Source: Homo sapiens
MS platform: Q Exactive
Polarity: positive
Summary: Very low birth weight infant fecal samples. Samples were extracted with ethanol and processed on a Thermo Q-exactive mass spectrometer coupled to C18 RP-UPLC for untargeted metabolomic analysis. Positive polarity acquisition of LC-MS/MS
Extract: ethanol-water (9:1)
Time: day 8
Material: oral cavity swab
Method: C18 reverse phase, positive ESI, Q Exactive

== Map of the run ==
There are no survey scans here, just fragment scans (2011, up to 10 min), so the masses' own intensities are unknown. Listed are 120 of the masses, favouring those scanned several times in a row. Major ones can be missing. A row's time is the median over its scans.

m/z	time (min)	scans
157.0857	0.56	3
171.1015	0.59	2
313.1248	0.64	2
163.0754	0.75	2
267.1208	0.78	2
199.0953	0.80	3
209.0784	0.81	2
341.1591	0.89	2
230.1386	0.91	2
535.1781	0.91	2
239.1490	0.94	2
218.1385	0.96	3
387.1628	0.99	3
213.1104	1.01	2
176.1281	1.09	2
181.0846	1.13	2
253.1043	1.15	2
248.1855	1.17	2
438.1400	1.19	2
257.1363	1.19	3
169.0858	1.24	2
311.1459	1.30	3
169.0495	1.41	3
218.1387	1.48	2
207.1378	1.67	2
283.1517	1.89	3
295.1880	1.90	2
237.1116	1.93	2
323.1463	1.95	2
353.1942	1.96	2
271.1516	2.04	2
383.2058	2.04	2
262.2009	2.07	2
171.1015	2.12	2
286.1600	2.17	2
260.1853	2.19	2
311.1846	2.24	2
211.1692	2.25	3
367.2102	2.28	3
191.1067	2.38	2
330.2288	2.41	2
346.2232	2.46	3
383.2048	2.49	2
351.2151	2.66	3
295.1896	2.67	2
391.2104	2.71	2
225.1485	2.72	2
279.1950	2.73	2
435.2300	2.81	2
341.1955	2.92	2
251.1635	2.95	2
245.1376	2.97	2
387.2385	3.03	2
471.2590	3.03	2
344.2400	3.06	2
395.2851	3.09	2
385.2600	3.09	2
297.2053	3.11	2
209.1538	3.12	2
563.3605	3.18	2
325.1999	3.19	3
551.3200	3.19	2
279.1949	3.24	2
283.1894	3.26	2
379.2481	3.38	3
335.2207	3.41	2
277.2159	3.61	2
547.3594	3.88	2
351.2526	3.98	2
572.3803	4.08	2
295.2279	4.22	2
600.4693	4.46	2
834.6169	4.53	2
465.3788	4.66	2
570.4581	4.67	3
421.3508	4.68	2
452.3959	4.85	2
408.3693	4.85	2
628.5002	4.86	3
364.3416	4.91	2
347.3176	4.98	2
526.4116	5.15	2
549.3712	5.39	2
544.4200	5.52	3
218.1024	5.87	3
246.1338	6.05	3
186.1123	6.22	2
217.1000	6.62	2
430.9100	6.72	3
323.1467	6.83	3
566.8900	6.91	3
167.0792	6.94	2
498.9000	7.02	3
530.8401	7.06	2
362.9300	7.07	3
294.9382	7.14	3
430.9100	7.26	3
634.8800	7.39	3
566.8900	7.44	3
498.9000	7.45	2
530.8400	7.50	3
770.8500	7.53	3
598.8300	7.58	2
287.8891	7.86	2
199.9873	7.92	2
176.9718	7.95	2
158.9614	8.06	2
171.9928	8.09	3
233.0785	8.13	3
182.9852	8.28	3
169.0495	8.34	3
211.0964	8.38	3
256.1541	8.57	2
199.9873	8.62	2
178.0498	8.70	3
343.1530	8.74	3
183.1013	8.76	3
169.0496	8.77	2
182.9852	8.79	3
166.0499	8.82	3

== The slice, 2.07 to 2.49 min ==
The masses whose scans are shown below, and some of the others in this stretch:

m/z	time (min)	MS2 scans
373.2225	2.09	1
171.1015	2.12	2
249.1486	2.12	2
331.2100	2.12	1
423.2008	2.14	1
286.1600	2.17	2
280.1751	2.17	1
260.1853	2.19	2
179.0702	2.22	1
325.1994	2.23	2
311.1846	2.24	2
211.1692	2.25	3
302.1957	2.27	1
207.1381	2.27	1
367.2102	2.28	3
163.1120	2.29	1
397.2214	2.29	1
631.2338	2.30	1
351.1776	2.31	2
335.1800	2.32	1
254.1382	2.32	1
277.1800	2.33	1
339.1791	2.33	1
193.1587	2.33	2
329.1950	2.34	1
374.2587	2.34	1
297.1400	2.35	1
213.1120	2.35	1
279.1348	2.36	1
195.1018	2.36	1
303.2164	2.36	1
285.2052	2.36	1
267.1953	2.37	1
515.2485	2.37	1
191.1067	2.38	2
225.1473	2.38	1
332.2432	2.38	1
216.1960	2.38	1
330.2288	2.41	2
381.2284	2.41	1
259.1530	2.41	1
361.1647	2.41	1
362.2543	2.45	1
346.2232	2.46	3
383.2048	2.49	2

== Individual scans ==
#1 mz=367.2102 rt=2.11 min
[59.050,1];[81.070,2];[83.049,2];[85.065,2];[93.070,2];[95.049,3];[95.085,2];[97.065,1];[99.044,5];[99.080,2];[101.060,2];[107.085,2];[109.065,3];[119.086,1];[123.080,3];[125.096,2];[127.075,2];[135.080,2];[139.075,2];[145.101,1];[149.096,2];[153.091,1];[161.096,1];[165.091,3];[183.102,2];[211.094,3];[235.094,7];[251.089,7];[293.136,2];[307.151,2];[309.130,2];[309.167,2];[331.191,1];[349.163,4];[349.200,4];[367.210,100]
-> Ion C20H31O6+, likely [M+H]+ of C20H30O6; structure open. A better scan would help confirm this. Estimated probability 0.75.
Peak formulas, by exact mass:
- 59.050: C3H7O+
- 81.070: C6H9+
- 83.049: C5H7O+
- 85.065: C5H9O+
- 93.070: C7H9+
- 95.049: C6H7O+
- 95.085: C7H11+
- 97.065: C6H9O+
- 99.044: C5H7O2+
- 99.080: C6H11O+
- 101.060: C5H9O2+
- 107.085: C8H11+
- 109.065: C7H9O+
- 119.086: C9H11+
- 127.075: C7H11O2+
- 139.075: C8H11O2+
- 145.101: C11H13+
- 153.091: C9H13O2+
- 161.096: C11H13O+
- 165.091: C10H13O2+
- 183.102: C10H15O3+ (C10H16O3 lost)
- 331.191: C20H27O4+ (2 H2O lost)
- 349.200: C20H29O5+ (H2O lost)
- 367.210: precursor

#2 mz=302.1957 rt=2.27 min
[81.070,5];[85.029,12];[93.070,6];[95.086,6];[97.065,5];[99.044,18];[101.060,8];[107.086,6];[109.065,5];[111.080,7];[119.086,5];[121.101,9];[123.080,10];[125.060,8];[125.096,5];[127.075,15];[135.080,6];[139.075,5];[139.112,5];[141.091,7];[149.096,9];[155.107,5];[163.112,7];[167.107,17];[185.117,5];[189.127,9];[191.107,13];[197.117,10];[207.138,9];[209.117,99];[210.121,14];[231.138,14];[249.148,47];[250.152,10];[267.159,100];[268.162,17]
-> Ion C15H28NO5+, likely [M+NH4]+ of C15H24O5; structure open. Estimated probability 0.99.
Peak formulas, by exact mass:
- 81.070: C6H9+
- 85.029: C4H5O2+
- 93.070: C7H9+
- 95.086: C7H11+
- 97.065: C6H9O+
- 99.044: C5H7O2+
- 101.060: C5H9O2+
- 107.086: C8H11+ (C7H17NO5 lost)
- 109.065: C7H9O+ (C8H19NO4 lost)
- 111.080: C7H11O+ (C8H17NO4 lost)
- 119.086: C9H11+
- 125.060: C7H9O2+ (C8H19NO3 lost)
- 127.075: C7H11O2+ (C8H17NO3 lost)
- 139.075: C8H11O2+ (C7H17NO3 lost)
- 139.112: C9H15O+ (C6H13NO4 lost)
- 141.091: C8H13O2+ (C7H15NO3 lost)
- 155.107: C9H15O2+ (C6H13NO3 lost)
- 163.112: C11H15O+
- 167.107: C10H15O2+ (C5H13NO3 lost)
- 185.117: C10H17O3+ (C5H11NO2 lost)
- 189.127: C13H17O+
- 191.107: C12H15O2+
- 197.117: C11H17O3+ (C4H11NO2 lost)
- 207.138: C13H19O2+
- 209.117: C12H17O3+
- 231.138: C15H19O2+
- 249.148: C15H21O3+ (2 H2O + NH3 lost)
- 267.159: C15H23O4+ (H2O + NH3 lost)

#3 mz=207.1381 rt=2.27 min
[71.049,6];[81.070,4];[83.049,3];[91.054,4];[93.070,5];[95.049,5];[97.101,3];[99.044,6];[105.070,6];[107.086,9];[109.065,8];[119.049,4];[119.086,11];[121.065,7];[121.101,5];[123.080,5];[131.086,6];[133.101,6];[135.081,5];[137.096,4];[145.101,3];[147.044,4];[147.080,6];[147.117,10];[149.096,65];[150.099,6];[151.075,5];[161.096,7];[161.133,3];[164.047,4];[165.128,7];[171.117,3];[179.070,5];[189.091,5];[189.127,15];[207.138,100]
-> The ion is C13H19O2+. Estimated probability 1.00.
Peak formulas, by exact mass:
- 71.049: C4H7O+ (C9H12O lost)
- 81.070: C6H9+ (C7H10O2 lost)
- 83.049: C5H7O+ (C8H12O lost)
- 91.054: C7H7+ (C6H12O2 lost)
- 93.070: C7H9+ (C6H10O2 lost)
- 95.049: C6H7O+ (C7H12O lost)
- 97.101: C7H13+ (C6H6O2 lost)
- 99.044: C5H7O2+ (C8H12 lost)
- 105.070: C8H9+ (C5H10O2 lost)
- 107.086: C8H11+ (C5H8O2 lost)
- 109.065: C7H9O+ (C6H10O lost)
- 119.049: C8H7O+ (C5H12O lost)
- 119.086: C9H11+ (C4H8O2 lost)
- 121.065: C8H9O+ (C5H10O lost)
- 131.086: C10H11+ (C3H8O2 lost)
- 137.096: C9H13O+ (C4H6O lost)
- 145.101: C11H13+ (C2H6O2 lost)
- 147.080: C10H11O+ (C3H8O lost)
- 147.117: C11H15+ (C2H4O2 lost)
- 151.075: C9H11O2+ (C4H8 lost)
- 161.096: C11H13O+ (C2H6O lost)
- 161.133: C12H17+ (CH2O2 lost)
- 165.128: C11H17O+ (C2H2O lost)
- 171.117: C13H15+ (2 H2O lost)
- 189.127: C13H17O+ (H2O lost)
- 207.138: precursor

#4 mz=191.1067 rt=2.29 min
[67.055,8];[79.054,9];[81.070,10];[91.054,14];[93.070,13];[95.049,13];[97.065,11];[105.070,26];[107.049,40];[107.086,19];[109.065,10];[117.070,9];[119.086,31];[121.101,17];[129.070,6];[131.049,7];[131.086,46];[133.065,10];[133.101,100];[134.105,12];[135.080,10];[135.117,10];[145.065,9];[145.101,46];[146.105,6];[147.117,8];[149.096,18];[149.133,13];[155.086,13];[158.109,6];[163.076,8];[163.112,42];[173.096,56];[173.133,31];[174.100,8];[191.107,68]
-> The ion is C12H15O2+. Estimated probability 1.00.
Peak formulas, by exact mass:
- 67.055: C5H7+ (C7H8O2 lost)
- 79.054: C6H7+ (C6H8O2 lost)
- 81.070: C6H9+ (C6H6O2 lost)
- 91.054: C7H7+ (C5H8O2 lost)
- 93.070: C7H9+ (C5H6O2 lost)
- 95.049: C6H7O+ (C6H8O lost)
- 97.065: C6H9O+ (C6H6O lost)
- 105.070: C8H9+ (C4H6O2 lost)
- 107.049: C7H7O+ (C5H8O lost)
- 107.086: C8H11+ (C4H4O2 lost)
- 109.065: C7H9O+ (C5H6O lost)
- 117.070: C9H9+ (C3H6O2 lost)
- 119.086: C9H11+ (C3H4O2 lost)
- 129.070: C10H9+ (C2H6O2 lost)
- 131.049: C9H7O+ (C3H8O lost)
- 131.086: C10H11+ (C2H4O2 lost)
- 133.065: C9H9O+ (C3H6O lost)
- 135.117: C10H15+ (C2O2 lost)
- 145.065: C10H9O+ (C2H6O lost)
- 145.101: C11H13+ (CH2O2 lost)
- 147.117: C11H15+ (CO2 lost)
- 155.086: C12H11+ (2 H2O lost)
- 163.076: C10H11O2+ (C2H4 lost)
- 163.112: C11H15O+ (CO lost)
- 173.096: C12H13O+ (H2O lost)
- 191.107: precursor

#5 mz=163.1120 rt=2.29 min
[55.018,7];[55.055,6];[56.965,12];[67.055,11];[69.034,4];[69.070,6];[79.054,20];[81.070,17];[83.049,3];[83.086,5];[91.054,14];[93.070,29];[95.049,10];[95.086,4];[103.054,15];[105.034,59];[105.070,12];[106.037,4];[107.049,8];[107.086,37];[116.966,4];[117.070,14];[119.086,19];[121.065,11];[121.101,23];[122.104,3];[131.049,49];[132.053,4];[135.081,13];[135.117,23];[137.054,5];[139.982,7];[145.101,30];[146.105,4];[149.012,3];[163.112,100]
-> The ion is C11H15O+. Estimated probability 1.00.
Peak formulas, by exact mass:
- 55.018: C3H3O+ (C8H12 lost)
- 55.055: C4H7+ (C7H8O lost)
- 67.055: C5H7+ (C6H8O lost)
- 69.034: C4H5O+ (C7H10 lost)
- 69.070: C5H9+ (C6H6O lost)
- 79.054: C6H7+ (C5H8O lost)
- 81.070: C6H9+ (C5H6O lost)
- 83.049: C5H7O+ (C6H8 lost)
- 83.086: C6H11+ (C5H4O lost)
- 91.054: C7H7+ (C4H8O lost)
- 93.070: C7H9+ (C4H6O lost)
- 95.049: C6H7O+ (C5H8 lost)
- 95.086: C7H11+ (C4H4O lost)
- 103.054: C8H7+ (C3H8O lost)
- 105.034: C7H5O+ (C4H10 lost)
- 105.070: C8H9+ (C3H6O lost)
- 107.049: C7H7O+ (C4H8 lost)
- 107.086: C8H11+ (C3H4O lost)
- 117.070: C9H9+ (C2H6O lost)
- 119.086: C9H11+ (C2H4O lost)
- 121.065: C8H9O+ (C3H6 lost)
- 135.117: C10H15+ (CO lost)
- 145.101: C11H13+ (H2O lost)
- 163.112: precursor
Structure candidates for C11H16O2 [M+H-H2O]+, most likely first:
- Dihydroactinidiolide, CC1(C)CCCC2(C)OC(=O)C=C12, p=4%
- 3-hydroxy-3,7-dimethyl-2,3a,4,7a-tetrahydro-1H-inden-5-one, CC1=CC(=O)CC2C1CCC2(C)O, p=4%
- CCC(O)C=CC=CC=CC(C)=O (in silico), p=3%
- other, p=89%

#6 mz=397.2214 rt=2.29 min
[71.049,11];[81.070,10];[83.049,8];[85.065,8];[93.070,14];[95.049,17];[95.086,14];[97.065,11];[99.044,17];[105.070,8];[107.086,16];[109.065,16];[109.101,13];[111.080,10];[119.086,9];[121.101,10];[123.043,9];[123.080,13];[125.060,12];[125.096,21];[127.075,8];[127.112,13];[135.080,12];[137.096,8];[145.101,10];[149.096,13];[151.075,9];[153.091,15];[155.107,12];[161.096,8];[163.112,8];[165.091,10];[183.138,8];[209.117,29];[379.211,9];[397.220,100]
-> Precursor ion composition C21H33O7+; no structure assigned.
Peak formulas, by exact mass:
- 71.049: C4H7O+
- 81.070: C6H9+
- 83.049: C5H7O+
- 85.065: C5H9O+
- 93.070: C7H9+
- 95.049: C6H7O+
- 95.086: C7H11+
- 97.065: C6H9O+
- 99.044: C5H7O2+
- 105.070: C8H9+
- 107.086: C8H11+
- 109.065: C7H9O+
- 109.101: C8H13+
- 111.080: C7H11O+
- 119.086: C9H11+
- 123.043: C7H7O2+
- 125.060: C7H9O2+
- 127.075: C7H11O2+
- 127.112: C8H15O+
- 137.096: C9H13O+
- 145.101: C11H13+
- 151.075: C9H11O2+
- 153.091: C9H13O2+
- 155.107: C9H15O2+
- 161.096: C11H13O+
- 163.112: C11H15O+
- 165.091: C10H13O2+
- 183.138: C11H19O2+
- 209.117: C12H17O3+ (C9H16O4 lost)
- 379.211: C21H31O6+ (H2O lost)
- 397.220: precursor

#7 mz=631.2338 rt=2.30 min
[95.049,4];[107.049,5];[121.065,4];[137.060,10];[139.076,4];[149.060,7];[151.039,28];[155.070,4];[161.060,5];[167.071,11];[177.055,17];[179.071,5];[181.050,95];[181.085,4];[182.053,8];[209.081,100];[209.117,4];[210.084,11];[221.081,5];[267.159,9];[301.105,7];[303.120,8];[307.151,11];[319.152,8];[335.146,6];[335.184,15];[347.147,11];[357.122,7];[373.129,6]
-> Best ion formula, uncertain: C30H40NaO13+. This ion alone may not settle the call. Estimated probability 0.56.
Peak formulas, by exact mass:
- 95.049: C6H7O+
- 107.049: C7H7O+
- 121.065: C8H9O+
- 137.060: C8H9O2+
- 139.076: C8H11O2+
- 149.060: C9H9O2+
- 151.039: C8H7O3+
- 155.070: C8H11O3+
- 161.060: C10H9O2+
- 167.071: C9H11O3+
- 177.055: C10H9O3+
- 179.071: C10H11O3+
- 181.050: C9H9O4+
- 181.085: C10H13O3+
- 209.081: C11H13O4+
- 209.117: C12H17O3+
- 221.081: C12H13O4+
- 267.159: C15H23O4+
- 301.105: C15H18NaO5+
- 303.120: C15H20NaO5+
- 307.151: C15H24NaO5+
- 319.152: C16H24NaO5+
- 335.146: C16H24NaO6+
- 347.147: C17H24NaO6+
- 373.129: C20H21O7+

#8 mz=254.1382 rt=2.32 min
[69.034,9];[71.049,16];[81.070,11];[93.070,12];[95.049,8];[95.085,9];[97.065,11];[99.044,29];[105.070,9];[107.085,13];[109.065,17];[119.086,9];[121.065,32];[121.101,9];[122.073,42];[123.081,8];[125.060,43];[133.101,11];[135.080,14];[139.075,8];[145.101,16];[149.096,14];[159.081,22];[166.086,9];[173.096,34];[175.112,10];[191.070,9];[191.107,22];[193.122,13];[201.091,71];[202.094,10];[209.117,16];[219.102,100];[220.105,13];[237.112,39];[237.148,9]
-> The ion is C13H20NO4+. Estimated probability 1.00.
Peak formulas, by exact mass:
- 69.034: C4H5O+ (C9H15NO3 lost)
- 71.049: C4H7O+ (C9H13NO3 lost)
- 81.070: C6H9+ (C7H11NO4 lost)
- 93.070: C7H9+ (C6H11NO4 lost)
- 95.049: C6H7O+ (C7H13NO3 lost)
- 95.085: C7H11+ (C6H9NO4 lost)
- 97.065: C6H9O+ (C7H11NO3 lost)
- 99.044: C5H7O2+ (C8H13NO2 lost)
- 105.070: C8H9+ (C5H11NO4 lost)
- 107.085: C8H11+ (C5H9NO4 lost)
- 109.065: C7H9O+ (C6H11NO3 lost)
- 119.086: C9H11+ (C4H9NO4 lost)
- 121.065: C8H9O+ (C5H11NO3 lost)
- 122.073: C8H10O+•
- 125.060: C7H9O2+ (C6H11NO2 lost)
- 139.075: C8H11O2+ (C5H9NO2 lost)
- 145.101: C11H13+ (C2H7NO4 lost)
- 159.081: C11H11O+
- 166.086: C9H12NO2+ (C4H8O2 lost)
- 173.096: C12H13O+
- 175.112: C12H15O+ (CH5NO3 lost)
- 191.070: C11H11O3+
- 191.107: C12H15O2+ (CH5NO2 lost)
- 193.122: C12H17O2+ (CH3NO2 lost)
- 201.091: C13H13O2+ (2 H2O + NH3 lost)
- 209.117: C12H17O3+ (CH3NO lost)
- 219.102: C13H15O3+ (H2O + NH3 lost)
- 237.112: C13H17O4+ (NH3 lost)

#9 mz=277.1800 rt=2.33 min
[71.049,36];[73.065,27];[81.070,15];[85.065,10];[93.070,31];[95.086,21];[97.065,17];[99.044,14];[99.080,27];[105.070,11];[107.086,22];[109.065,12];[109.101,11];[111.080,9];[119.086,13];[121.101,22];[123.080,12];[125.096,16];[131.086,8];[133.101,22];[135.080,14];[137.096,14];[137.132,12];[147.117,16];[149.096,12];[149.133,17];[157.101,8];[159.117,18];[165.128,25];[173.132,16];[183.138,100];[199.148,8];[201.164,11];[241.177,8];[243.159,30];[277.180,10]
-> The ion is C17H25O3+. Estimated probability 1.00.
Peak formulas, by exact mass:
- 71.049: C4H7O+
- 73.065: C4H9O+
- 81.070: C6H9+ (C11H16O3 lost)
- 85.065: C5H9O+ (C12H16O2 lost)
- 93.070: C7H9+ (C10H16O3 lost)
- 95.086: C7H11+ (C10H14O3 lost)
- 97.065: C6H9O+ (C11H16O2 lost)
- 99.044: C5H7O2+ (C12H18O lost)
- 99.080: C6H11O+ (C11H14O2 lost)
- 105.070: C8H9+ (C9H16O3 lost)
- 107.086: C8H11+ (C9H14O3 lost)
- 109.065: C7H9O+ (C10H16O2 lost)
- 109.101: C8H13+ (C9H12O3 lost)
- 111.080: C7H11O+ (C10H14O2 lost)
- 119.086: C9H11+ (C8H14O3 lost)
- 131.086: C10H11+ (C7H14O3 lost)
- 137.096: C9H13O+ (C8H12O2 lost)
- 137.132: C10H17+ (C7H8O3 lost)
- 147.117: C11H15+ (C6H10O3 lost)
- 149.133: C11H17+ (C6H8O3 lost)
- 157.101: C12H13+ (C5H12O3 lost)
- 159.117: C12H15+ (C5H10O3 lost)
- 165.128: C11H17O+ (C6H8O2 lost)
- 173.132: C13H17+ (C4H8O3 lost)
- 183.138: C11H19O2+ (C6H6O lost)
- 199.148: C15H19+ (C2H6O3 lost)
- 201.164: C15H21+ (C2H4O3 lost)
- 277.180: precursor

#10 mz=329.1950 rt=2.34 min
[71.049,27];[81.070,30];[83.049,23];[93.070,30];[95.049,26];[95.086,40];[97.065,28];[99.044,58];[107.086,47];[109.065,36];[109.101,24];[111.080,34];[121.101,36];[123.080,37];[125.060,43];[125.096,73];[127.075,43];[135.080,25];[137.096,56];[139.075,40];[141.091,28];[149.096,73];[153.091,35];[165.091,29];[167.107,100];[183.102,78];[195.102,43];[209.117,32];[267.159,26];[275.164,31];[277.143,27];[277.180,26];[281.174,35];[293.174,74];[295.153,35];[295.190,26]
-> Best ion formula, uncertain: C17H29O6+. This ion alone may not settle the call. Estimated probability 0.88.
Peak formulas, by exact mass:
- 71.049: C4H7O+
- 81.070: C6H9+
- 83.049: C5H7O+
- 93.070: C7H9+
- 95.049: C6H7O+
- 95.086: C7H11+
- 97.065: C6H9O+
- 99.044: C5H7O2+
- 107.086: C8H11+
- 109.065: C7H9O+
- 109.101: C8H13+
- 111.080: C7H11O+
- 125.060: C7H9O2+
- 127.075: C7H11O2+
- 137.096: C9H13O+ (C8H16O5 lost)
- 139.075: C8H11O2+ (C9H18O4 lost)
- 141.091: C8H13O2+ (C9H16O4 lost)
- 153.091: C9H13O2+ (C8H16O4 lost)
- 165.091: C10H13O2+ (C7H16O4 lost)
- 167.107: C10H15O2+ (C7H14O4 lost)
- 183.102: C10H15O3+ (C7H14O3 lost)
- 195.102: C11H15O3+ (C6H14O3 lost)
- 209.117: C12H17O3+ (C5H12O3 lost)
- 267.159: C15H23O4+ (C2H6O2 lost)
- 275.164: C17H23O3+ (3 H2O lost)
- 277.143: C16H21O4+
- 281.174: C16H25O4+ (CH4O2 lost)
- 293.174: C17H25O4+ (2 H2O lost)
- 295.153: C16H23O5+

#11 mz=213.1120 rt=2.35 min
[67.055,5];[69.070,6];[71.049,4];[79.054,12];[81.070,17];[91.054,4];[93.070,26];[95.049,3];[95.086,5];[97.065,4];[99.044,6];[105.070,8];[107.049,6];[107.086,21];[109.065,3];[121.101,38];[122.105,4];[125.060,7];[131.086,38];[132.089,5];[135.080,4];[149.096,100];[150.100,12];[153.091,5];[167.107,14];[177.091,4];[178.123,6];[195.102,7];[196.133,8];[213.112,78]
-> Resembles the [M+H]+ spectrum of FA 12:2;O2 (m/z 229.1434); the precursor differs by -CH4. Formula C11H16O4, [M+H]+. The scaffold is a hypothesis.
Peak formulas, by exact mass:
- 67.055: C5H7+ (C6H10O4 lost)
- 69.070: C5H9+ (C6H8O4 lost)
- 71.049: C4H7O+ (C7H10O3 lost)
- 79.054: C6H7+ (C5H10O4 lost)
- 81.070: C6H9+ (C5H8O4 lost)
- 91.054: C7H7+ (C4H10O4 lost)
- 93.070: C7H9+ (C4H8O4 lost)
- 95.049: C6H7O+ (C5H10O3 lost)
- 95.086: C7H11+ (C4H6O4 lost)
- 97.065: C6H9O+ (C5H8O3 lost)
- 105.070: C8H9+ (C3H8O4 lost)
- 107.049: C7H7O+ (C4H10O3 lost)
- 107.086: C8H11+ (C3H6O4 lost)
- 109.065: C7H9O+ (C4H8O3 lost)
- 125.060: C7H9O2+ (C4H8O2 lost)
- 131.086: C10H11+
- 167.107: C10H15O2+ (CH2O2 lost)
- 177.091: C11H13O2+ (2 H2O lost)
- 213.112: precursor

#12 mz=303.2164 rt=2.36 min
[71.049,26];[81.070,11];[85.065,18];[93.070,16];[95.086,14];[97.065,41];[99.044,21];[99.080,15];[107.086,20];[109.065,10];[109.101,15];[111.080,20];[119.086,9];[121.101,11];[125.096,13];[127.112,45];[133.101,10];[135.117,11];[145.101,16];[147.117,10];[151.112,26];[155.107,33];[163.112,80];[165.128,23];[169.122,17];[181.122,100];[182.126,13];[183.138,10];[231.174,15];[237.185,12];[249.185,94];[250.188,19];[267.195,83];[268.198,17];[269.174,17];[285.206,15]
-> Ion C16H31O5+, likely [M+H]+ of C16H30O5; structure open. Estimated probability 0.96.
Peak formulas, by exact mass:
- 71.049: C4H7O+
- 81.070: C6H9+
- 85.065: C5H9O+
- 93.070: C7H9+
- 95.086: C7H11+
- 97.065: C6H9O+
- 99.044: C5H7O2+
- 99.080: C6H11O+
- 107.086: C8H11+
- 109.065: C7H9O+
- 109.101: C8H13+ (C8H18O5 lost)
- 111.080: C7H11O+ (C9H20O4 lost)
- 119.086: C9H11+
- 127.112: C8H15O+ (C8H16O4 lost)
- 135.117: C10H15+
- 145.101: C11H13+
- 147.117: C11H15+
- 151.112: C10H15O+
- 155.107: C9H15O2+ (C7H16O3 lost)
- 163.112: C11H15O+
- 165.128: C11H17O+
- 169.122: C10H17O2+ (C6H14O3 lost)
- 183.138: C11H19O2+ (C5H12O3 lost)
- 231.174: C16H23O+
- 237.185: C15H25O2+
- 249.185: C16H25O2+ (3 H2O lost)
- 267.195: C16H27O3+ (2 H2O lost)
- 269.174: C15H25O4+
- 285.206: C16H29O4+ (H2O lost)

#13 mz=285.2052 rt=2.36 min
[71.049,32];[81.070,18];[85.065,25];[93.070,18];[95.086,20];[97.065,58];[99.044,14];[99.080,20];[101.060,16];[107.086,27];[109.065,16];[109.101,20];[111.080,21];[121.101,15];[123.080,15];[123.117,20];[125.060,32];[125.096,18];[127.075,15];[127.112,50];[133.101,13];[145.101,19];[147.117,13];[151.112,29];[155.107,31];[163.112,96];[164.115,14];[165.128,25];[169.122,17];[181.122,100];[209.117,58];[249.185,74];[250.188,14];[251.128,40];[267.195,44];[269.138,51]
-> Appears at about the same time as scan 12, and the two masses fit one molecule, C16H30O5, as [M+H]+ there and [M+H-H2O]+ here. The ion is then C16H29O4+.
Peak formulas, by exact mass:
- 71.049: C4H7O+
- 81.070: C6H9+
- 85.065: C5H9O+
- 93.070: C7H9+ (C9H20O4 lost)
- 95.086: C7H11+ (C9H18O4 lost)
- 97.065: C6H9O+ (C10H20O3 lost)
- 99.044: C5H7O2+ (C11H22O2 lost)
- 99.080: C6H11O+ (C10H18O3 lost)
- 101.060: C5H9O2+ (C11H20O2 lost)
- 107.086: C8H11+ (C8H18O4 lost)
- 109.065: C7H9O+ (C9H20O3 lost)
- 109.101: C8H13+ (C8H16O4 lost)
- 111.080: C7H11O+ (C9H18O3 lost)
- 123.117: C9H15+ (C7H14O4 lost)
- 125.060: C7H9O2+ (C9H20O2 lost)
- 127.075: C7H11O2+ (C9H18O2 lost)
- 127.112: C8H15O+ (C8H14O3 lost)
- 145.101: C11H13+
- 147.117: C11H15+
- 151.112: C10H15O+ (C6H14O3 lost)
- 155.107: C9H15O2+ (C7H14O2 lost)
- 165.128: C11H17O+ (C5H12O3 lost)
- 169.122: C10H17O2+ (C6H12O2 lost)
- 181.122: C11H17O2+ (C5H12O2 lost)
- 249.185: C16H25O2+ (2 H2O lost)
- 267.195: C16H27O3+ (H2O lost)

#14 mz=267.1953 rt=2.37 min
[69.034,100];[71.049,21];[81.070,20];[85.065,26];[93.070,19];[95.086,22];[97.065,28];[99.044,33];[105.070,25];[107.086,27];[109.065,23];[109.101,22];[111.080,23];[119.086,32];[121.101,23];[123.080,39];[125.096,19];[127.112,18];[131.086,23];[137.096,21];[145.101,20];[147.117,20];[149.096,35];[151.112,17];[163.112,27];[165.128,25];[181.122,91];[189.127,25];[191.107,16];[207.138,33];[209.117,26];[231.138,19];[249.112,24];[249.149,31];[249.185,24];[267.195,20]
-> Elutes with scan 12, and the two masses fit one molecule, C16H30O5, as [M+H]+ there and [M+H-2H2O]+ here. So this ion is probably C16H27O3+.
Peak formulas, by exact mass:
- 69.034: C4H5O+ (C12H22O2 lost)
- 71.049: C4H7O+ (C12H20O2 lost)
- 81.070: C6H9+ (C10H18O3 lost)
- 85.065: C5H9O+ (C11H18O2 lost)
- 93.070: C7H9+ (C9H18O3 lost)
- 95.086: C7H11+ (C9H16O3 lost)
- 97.065: C6H9O+ (C10H18O2 lost)
- 99.044: C5H7O2+ (C11H20O lost)
- 105.070: C8H9+ (C8H18O3 lost)
- 107.086: C8H11+ (C8H16O3 lost)
- 109.065: C7H9O+ (C9H18O2 lost)
- 109.101: C8H13+ (C8H14O3 lost)
- 111.080: C7H11O+ (C9H16O2 lost)
- 119.086: C9H11+ (C7H16O3 lost)
- 127.112: C8H15O+ (C8H12O2 lost)
- 131.086: C10H11+
- 137.096: C9H13O+ (C7H14O2 lost)
- 145.101: C11H13+
- 147.117: C11H15+ (C5H12O3 lost)
- 151.112: C10H15O+ (C6H12O2 lost)
- 163.112: C11H15O+ (C5H12O2 lost)
- 165.128: C11H17O+ (C5H10O2 lost)
- 181.122: C11H17O2+ (C5H10O lost)
- 189.127: C13H17O+
- 207.138: C13H19O2+ (C3H8O lost)
- 209.117: C12H17O3+ (C4H10 lost)
- 249.185: C16H25O2+ (H2O lost)
- 267.195: precursor

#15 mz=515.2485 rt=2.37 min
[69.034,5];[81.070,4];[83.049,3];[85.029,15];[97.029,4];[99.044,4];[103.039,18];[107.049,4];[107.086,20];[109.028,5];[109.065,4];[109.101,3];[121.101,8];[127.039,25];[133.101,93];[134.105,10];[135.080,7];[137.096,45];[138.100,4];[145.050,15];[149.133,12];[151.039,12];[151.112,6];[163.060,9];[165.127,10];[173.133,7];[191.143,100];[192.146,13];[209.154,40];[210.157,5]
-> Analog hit: a known compound | CC1=C(C=CC(C)OC2OC(CO)C(O)C(O)C2OC2OCC(O)(CO)C2O)C(C)(C)CC(=O)C1 | [M+H]+ | delta +12.0000 | +C. Likely C25H38O11, observed as [M+H]+. The scaffold is a hypothesis.
Peak formulas, by exact mass:
- 81.070: C6H9+
- 85.029: C4H5O2+
- 97.029: C5H5O2+
- 107.049: C7H7O+
- 107.086: C8H11+
- 109.028: C6H5O2+
- 109.065: C7H9O+
- 109.101: C8H13+
- 137.096: C9H13O+
- 145.050: C6H9O4+
- 149.133: C11H17+
- 151.112: C10H15O+
- 173.133: C13H17+
- 191.143: C13H19O+
- 209.154: C13H21O2+

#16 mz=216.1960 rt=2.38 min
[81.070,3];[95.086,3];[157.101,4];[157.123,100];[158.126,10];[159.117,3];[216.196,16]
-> [M]+ of C12H26NO2; best candidate, uncertain: Heptanoylcholine, CCCCCCC(=O)OCC[N+](C)(C)C. Estimated probability 0.65.
Peak formulas, by exact mass:
- 157.123: C9H17O2+ (C3H9N lost)
- 216.196: precursor
Structure candidates for C12H26NO2 [M]+, most likely first:
- Heptanoylcholine, CCCCCCC(=O)OCC[N+](C)(C)C, p=65%
- other, p=35%

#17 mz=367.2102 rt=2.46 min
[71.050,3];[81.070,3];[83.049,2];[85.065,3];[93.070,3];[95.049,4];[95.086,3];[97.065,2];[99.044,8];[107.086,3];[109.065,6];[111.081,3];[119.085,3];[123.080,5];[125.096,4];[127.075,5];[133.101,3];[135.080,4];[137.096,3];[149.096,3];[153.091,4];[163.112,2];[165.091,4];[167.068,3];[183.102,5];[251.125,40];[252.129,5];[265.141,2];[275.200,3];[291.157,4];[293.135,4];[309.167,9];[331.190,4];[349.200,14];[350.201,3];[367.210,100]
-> Ion C18H32NaO6+, likely [M+Na]+ of C18H32O6; structure open. This ion alone may not settle the call. Estimated probability 0.91.
Peak formulas, by exact mass:
- 71.050: C4H7O+
- 81.070: C6H9+
- 83.049: C5H7O+
- 85.065: C5H9O+
- 93.070: C7H9+
- 95.049: C6H7O+
- 95.086: C7H11+
- 97.065: C6H9O+
- 99.044: C5H7O2+
- 107.086: C8H11+
- 109.065: C7H9O+
- 111.081: C7H11O+
- 119.085: C9H11+
- 127.075: C7H11O2+
- 137.096: C9H13O+
- 153.091: C9H13O2+
- 163.112: C11H15O+
- 165.091: C10H13O2+
- 167.068: C7H12NaO3+
- 183.102: C10H15O3+ (C8H17NaO3 lost)
- 251.125: C12H20NaO4+ (C6H12O2 lost)
- 265.141: C13H22NaO4+ (C5H10O2 lost)
- 275.200: C18H27O2+
- 291.157: C15H24NaO4+ (C3H8O2 lost)
- 293.135: C14H22NaO5+ (C4H10O lost)
- 309.167: C15H26NaO5+ (C3H6O lost)
- 349.200: C18H30NaO5+ (H2O lost)
- 367.210: precursor

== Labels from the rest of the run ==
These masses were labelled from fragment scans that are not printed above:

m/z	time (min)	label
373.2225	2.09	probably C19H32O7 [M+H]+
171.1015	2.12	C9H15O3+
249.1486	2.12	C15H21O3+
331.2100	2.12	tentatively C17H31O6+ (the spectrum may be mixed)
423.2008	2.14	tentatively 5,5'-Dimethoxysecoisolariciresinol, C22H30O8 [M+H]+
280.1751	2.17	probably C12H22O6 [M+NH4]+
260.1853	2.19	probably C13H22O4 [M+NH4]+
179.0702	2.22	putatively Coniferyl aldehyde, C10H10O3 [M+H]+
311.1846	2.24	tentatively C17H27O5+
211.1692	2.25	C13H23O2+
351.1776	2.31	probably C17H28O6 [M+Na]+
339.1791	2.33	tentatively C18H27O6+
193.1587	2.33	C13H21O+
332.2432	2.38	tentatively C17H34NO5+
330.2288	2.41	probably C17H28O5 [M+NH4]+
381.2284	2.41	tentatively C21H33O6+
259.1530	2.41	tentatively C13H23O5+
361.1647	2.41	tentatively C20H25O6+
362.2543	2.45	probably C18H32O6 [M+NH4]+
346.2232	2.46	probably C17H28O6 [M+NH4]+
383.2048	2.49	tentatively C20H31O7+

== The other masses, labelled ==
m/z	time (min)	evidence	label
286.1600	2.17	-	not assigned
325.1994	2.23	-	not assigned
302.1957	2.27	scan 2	probably C15H24O5 [M+NH4]+
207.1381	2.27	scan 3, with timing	probably [M+H-2H2O]+ of the molecule that gives 260.1853 (C13H22O4)
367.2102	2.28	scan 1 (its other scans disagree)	probably C20H30O6 [M+H]+
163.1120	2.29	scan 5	C11H15O+
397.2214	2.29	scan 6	C21H33O7+
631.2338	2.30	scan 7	tentatively C30H40NaO13+
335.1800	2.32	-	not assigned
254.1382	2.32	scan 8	C13H20NO4+
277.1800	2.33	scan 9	C17H25O3+
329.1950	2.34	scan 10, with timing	probably [M+H]+ of the molecule that gives 351.1776 (C17H28O6)
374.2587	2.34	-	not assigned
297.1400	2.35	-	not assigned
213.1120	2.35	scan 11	probably C11H16O4 [M+H]+
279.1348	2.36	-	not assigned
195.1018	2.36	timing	probably [M+H-H2O]+ of the molecule that gives 213.1120 (C11H16O4)
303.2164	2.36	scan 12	probably C16H30O5 [M+H]+
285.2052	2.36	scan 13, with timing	probably [M+H-H2O]+ of the molecule that gives 303.2164 (C16H30O5)
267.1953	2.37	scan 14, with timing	probably [M+H-2H2O]+ of the molecule that gives 303.2164 (C16H30O5)
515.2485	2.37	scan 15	probably C25H38O11 [M+H]+
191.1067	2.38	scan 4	C12H15O2+
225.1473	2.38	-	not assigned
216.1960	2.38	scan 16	tentatively Heptanoylcholine, C12H26NO2 [M]+

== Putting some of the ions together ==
- At 2.19 min, 2 masses probably come from one molecule, C13H22O4: 260.1853 [M+NH4]+ and 207.1381 [M+H-2H2O]+.
- At 2.31 min, 2 masses probably come from one molecule, C17H28O6: 351.1776 [M+Na]+ and 329.1950 [M+H]+.
- At 2.35 min, 2 masses probably come from one molecule, C11H16O4: 213.1120 [M+H]+ and 195.1018 [M+H-H2O]+.
- At 2.36 min, 3 masses probably come from one molecule, C16H30O5: 303.2164 [M+H]+, 285.2052 [M+H-H2O]+ and 267.1953 [M+H-2H2O]+.